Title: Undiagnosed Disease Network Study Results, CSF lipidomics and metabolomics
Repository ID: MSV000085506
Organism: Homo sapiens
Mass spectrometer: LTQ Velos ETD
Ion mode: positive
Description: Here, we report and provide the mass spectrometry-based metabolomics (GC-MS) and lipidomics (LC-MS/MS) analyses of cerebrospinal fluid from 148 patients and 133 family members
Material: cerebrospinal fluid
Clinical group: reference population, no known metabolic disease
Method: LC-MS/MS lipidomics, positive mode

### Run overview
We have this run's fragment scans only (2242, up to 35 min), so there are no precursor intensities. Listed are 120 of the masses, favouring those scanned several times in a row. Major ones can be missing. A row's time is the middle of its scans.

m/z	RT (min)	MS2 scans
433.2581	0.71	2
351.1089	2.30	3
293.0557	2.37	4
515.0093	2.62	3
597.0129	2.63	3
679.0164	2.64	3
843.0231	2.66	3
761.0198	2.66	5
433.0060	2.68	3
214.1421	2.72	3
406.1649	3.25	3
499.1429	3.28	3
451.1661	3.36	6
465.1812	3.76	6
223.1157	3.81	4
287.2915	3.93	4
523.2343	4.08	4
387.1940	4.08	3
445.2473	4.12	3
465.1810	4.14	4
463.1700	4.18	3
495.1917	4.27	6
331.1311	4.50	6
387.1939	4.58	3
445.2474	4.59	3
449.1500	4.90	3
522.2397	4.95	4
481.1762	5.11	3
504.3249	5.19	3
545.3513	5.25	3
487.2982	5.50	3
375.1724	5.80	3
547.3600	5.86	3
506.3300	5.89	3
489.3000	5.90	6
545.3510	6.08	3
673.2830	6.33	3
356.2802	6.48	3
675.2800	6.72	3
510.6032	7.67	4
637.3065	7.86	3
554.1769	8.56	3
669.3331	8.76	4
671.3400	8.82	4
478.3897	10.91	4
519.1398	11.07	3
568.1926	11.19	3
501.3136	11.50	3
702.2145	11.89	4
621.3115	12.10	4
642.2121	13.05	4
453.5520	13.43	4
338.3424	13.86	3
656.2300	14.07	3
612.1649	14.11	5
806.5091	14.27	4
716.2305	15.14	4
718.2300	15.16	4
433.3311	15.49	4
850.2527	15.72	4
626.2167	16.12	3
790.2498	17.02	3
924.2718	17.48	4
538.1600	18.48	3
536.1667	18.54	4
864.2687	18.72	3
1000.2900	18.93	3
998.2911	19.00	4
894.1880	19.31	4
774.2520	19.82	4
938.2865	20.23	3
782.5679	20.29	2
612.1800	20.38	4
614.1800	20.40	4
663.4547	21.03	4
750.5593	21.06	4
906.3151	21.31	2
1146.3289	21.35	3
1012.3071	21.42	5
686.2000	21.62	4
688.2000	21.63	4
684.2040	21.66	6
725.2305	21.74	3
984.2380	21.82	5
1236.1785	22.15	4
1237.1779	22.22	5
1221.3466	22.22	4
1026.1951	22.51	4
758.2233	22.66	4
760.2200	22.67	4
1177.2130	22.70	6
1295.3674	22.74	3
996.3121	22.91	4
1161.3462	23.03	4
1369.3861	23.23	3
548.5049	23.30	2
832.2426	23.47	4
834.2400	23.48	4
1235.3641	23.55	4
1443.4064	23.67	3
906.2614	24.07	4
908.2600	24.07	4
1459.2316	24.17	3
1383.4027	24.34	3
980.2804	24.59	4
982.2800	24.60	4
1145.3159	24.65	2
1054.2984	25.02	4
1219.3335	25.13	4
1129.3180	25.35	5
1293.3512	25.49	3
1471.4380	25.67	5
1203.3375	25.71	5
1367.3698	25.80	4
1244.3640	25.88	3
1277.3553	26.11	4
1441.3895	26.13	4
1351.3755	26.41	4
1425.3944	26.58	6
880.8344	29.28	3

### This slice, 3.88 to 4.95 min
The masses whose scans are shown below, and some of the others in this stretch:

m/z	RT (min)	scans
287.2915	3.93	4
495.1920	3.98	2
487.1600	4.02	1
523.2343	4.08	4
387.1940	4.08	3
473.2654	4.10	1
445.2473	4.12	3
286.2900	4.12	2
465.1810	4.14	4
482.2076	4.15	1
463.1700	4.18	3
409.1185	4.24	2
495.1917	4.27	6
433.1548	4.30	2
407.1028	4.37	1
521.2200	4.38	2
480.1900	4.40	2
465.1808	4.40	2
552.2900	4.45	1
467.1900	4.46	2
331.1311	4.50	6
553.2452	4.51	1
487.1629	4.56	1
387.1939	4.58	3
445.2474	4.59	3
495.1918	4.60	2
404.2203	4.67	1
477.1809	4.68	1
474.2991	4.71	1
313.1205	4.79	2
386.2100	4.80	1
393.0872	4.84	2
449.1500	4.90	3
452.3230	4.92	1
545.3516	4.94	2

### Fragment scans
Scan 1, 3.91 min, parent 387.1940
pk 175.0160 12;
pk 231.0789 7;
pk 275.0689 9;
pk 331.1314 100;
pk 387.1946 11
Ranked ion formulas (unconfirmed): C19H32O6P+ 0.53; C24H28NaO3+ 0.08. If right, neutral C19H31O6P, [M+H]+. Assuming C19H32O6P+: fragments: 331.1314 C15H24O6P+, 275.0689 C11H16O6P+, 175.0160 C6H8O4P+. Losses from the precursor: C4H8 to 331.1314.

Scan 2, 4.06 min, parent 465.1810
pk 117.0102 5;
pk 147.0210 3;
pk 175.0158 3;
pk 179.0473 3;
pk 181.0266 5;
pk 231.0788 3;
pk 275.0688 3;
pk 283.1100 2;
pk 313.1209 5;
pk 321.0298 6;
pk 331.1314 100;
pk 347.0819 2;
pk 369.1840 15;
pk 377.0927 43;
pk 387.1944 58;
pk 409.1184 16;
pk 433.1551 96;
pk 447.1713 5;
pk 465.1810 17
Ranked ion formulas (unconfirmed): C20H35O8P2+ 0.62. If right, neutral C20H34O8P2, [M+H]+. Assuming C20H35O8P2+: assigned product ions: 433.1551 C19H31O7P2+, 409.1184 C16H27O8P2+, 377.0927 C15H23O7P2+, 369.1840 C19H30O5P+. Losses from the precursor: CH4O to 433.1551, C4H8 to 409.1184.

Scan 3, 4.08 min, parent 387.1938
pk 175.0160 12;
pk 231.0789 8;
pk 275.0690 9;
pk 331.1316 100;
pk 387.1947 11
Ranked ion formulas (unconfirmed): C19H32O6P+ 0.51. If right, neutral C19H31O6P, [M+H]+. Assuming C19H32O6P+: assigned product ions: 331.1316 C15H24O6P+, 275.0690 C11H16O6P+, 175.0160 C6H8O4P+. Losses from the precursor: C4H8 to 331.1316.

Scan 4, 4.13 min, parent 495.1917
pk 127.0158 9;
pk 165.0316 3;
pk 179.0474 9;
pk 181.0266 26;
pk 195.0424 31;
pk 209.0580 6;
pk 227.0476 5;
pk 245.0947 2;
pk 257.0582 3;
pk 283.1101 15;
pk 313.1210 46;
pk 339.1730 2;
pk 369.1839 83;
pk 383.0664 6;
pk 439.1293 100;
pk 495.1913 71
Ranked ion formulas (unconfirmed): C21H37O9P2+ 0.78. If right, neutral C21H36O9P2, [M+H]+. Assuming C21H37O9P2+: assigned product ions: 439.1293 C17H29O9P2+, 369.1839 C19H30O5P+. Losses from the precursor: C4H8 to 439.1293.

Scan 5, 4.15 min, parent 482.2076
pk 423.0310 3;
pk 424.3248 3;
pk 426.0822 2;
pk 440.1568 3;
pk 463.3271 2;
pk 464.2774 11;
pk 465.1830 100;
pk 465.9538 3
Ranked ion formulas (unconfirmed): C29H28N3O4+ 0.71.

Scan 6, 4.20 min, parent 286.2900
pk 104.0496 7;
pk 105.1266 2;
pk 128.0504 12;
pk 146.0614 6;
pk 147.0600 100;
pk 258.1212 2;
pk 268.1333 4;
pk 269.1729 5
No confident match or formula.

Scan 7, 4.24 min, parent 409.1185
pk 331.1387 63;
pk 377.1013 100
Reads as metal adduct ion. A better scan would help confirm this. Confidence 0.79.

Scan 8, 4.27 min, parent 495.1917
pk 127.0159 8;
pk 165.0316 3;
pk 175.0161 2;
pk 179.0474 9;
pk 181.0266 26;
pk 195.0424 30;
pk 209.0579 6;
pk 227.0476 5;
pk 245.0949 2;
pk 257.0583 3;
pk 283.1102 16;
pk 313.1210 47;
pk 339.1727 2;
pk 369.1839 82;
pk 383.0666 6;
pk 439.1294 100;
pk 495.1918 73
Ranked ion formulas (unconfirmed): C21H37O9P2+ 0.78. If right, neutral C21H36O9P2, [M+H]+. Assuming C21H37O9P2+: assigned ions: 439.1294 C17H29O9P2+, 369.1839 C19H30O5P+. Losses from the precursor: C4H8 to 439.1294.

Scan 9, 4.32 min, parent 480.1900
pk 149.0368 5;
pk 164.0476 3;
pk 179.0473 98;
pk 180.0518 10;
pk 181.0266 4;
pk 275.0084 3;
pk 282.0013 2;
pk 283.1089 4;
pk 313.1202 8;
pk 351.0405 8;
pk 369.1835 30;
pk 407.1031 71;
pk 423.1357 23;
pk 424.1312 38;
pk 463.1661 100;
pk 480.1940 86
No annotation.

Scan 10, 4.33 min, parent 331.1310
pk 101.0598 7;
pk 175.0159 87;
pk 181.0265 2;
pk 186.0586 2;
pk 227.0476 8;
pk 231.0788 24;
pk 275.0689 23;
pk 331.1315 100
Fragment formulas: 275.0689 C11H16O6P+, 231.0788 C10H16O4P+, 227.0476 C10H12O4P+, 175.0159 C6H8O4P+, 101.0598 C5H9O2+. Tentative composition C15H24O6P+. Confidence 0.50.
Ranked candidates for C15H23O6P [M+H]+: CCCCOP(=O)(OCC1(CO)COC1)Oc1ccccc1 (in silico), p=15% | not listed, p=85%

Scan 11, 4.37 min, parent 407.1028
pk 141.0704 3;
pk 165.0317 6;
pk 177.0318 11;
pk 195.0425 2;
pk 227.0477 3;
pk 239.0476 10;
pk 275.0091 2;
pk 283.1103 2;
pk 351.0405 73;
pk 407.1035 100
Fragment formulas: 351.0405 C12H17O8P2+, 239.0476 C11H12O4P+, 177.0318 C6H10O4P+. Tentative composition C16H25O8P2+. Confidence 0.61.
Ranked candidates for C16H24O8P2 [M+H]+: COP1(=O)OCC2(CO1)COP(=O)(Oc1ccc(C(C)(C)C)cc1)OC2 (in silico), p=14% | not listed, p=86%

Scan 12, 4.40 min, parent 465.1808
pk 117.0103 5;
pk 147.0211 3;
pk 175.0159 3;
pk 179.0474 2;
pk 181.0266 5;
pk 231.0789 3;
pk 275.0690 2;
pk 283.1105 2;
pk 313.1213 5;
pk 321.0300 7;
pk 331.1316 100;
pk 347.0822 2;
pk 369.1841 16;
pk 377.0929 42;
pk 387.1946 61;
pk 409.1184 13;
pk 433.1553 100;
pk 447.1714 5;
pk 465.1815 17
Ranked ion formulas (unconfirmed): C22H35KO6P+ 0.30. Losses from the precursor: CH4O to 433.1553, C4H8 to 409.1184.

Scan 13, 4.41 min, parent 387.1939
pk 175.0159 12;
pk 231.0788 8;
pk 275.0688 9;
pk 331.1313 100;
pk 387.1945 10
Ranked ion formulas (unconfirmed): C19H32O6P+ 0.56; C24H28NaO3+ 0.09. If right, neutral C19H31O6P, [M+H]+. Assuming C19H32O6P+: fragments: 331.1313 C15H24O6P+, 175.0159 C6H8O4P+. Losses from the precursor: C4H8 to 331.1313.

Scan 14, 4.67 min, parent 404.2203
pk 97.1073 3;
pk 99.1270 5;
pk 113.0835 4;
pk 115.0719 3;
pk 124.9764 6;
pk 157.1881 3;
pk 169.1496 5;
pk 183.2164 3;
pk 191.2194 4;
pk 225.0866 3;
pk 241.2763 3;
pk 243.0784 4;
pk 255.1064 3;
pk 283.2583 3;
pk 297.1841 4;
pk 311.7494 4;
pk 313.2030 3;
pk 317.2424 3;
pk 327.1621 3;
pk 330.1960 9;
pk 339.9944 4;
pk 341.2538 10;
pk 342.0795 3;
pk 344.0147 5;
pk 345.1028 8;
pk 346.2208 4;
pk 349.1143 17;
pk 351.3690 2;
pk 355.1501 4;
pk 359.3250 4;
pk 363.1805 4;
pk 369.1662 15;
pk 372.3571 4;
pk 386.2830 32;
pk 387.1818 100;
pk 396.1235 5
Tentative composition C22H26N7O+. A better scan would help confirm this.

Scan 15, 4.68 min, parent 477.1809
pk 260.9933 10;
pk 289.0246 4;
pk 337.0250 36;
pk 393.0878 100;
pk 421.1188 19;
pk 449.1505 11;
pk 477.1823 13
Ranked ion formulas (unconfirmed): C21H35O8P2+ 0.39; C22H29N4O6S+ 0.10. Losses from the precursor: C2H4 to 449.1505, C4H8 to 421.1188.

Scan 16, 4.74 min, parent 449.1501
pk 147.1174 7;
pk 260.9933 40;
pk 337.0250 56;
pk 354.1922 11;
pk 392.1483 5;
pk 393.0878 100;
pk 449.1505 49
Losses from the precursor: C4H8 to 393.0878. By mass alone: 147.1174 C11H15+.

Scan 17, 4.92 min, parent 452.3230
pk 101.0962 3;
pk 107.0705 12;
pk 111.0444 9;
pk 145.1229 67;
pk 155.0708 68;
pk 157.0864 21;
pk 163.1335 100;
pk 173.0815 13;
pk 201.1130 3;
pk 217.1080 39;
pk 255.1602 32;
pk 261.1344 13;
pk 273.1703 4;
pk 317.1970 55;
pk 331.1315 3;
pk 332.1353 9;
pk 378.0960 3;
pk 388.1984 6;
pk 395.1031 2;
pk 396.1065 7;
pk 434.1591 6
Likely Bis[2-(2-butoxyethoxy)ethyl] hexandioate, CCCCOCCOCCOC(=O)CCCCC(=O)OCCOCCOCCCC (C22H42O8, [M+NH4]+). Confidence 0.72.
Ranked candidates for C22H42O8 [M+NH4]+: Bis[2-(2-butoxyethoxy)ethyl] hexandioate, CCCCOCCOCCOC(=O)CCCCC(=O)OCCOCCOCCCC, p=72% | bis[2-[2-(2-methylpropoxy)ethoxy]ethyl] hexanedioate, CC(C)COCCOCCOC(=O)CCCCC(=O)OCCOCCOCC(C)C, p=7% | bis[2-(2-butoxyethoxy)ethyl] 3-methylpentanedioate, CCCCOCCOCCOC(=O)CC(C)CC(=O)OCCOCCOCCCC, p=3% | not listed, p=18%

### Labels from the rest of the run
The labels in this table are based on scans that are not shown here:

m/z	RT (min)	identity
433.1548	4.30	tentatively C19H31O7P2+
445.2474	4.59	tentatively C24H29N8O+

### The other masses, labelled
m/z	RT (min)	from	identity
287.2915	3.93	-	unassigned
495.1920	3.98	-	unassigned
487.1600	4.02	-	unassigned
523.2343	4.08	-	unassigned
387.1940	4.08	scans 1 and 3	unassigned
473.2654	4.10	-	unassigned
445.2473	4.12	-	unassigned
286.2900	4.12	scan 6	unassigned
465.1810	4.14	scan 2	unassigned
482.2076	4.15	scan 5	unassigned
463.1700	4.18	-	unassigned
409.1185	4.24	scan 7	probably a metal adduct ion
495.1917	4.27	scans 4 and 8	unassigned
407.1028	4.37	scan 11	tentatively C16H25O8P2+
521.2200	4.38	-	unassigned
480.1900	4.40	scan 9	unassigned
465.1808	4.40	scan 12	unassigned
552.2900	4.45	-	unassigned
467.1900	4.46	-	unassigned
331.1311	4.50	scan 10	tentatively C15H24O6P+
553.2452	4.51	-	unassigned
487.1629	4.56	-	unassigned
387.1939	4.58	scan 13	unassigned
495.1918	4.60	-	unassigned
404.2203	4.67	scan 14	tentatively C22H26N7O+
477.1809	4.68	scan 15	unassigned
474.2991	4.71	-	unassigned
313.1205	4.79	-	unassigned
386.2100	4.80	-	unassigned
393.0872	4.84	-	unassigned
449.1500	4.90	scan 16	unassigned
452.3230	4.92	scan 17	likely Bis[2-(2-butoxyethoxy)ethyl] hexandioate, C22H42O8 [M+NH4]+, usually a lab contaminant
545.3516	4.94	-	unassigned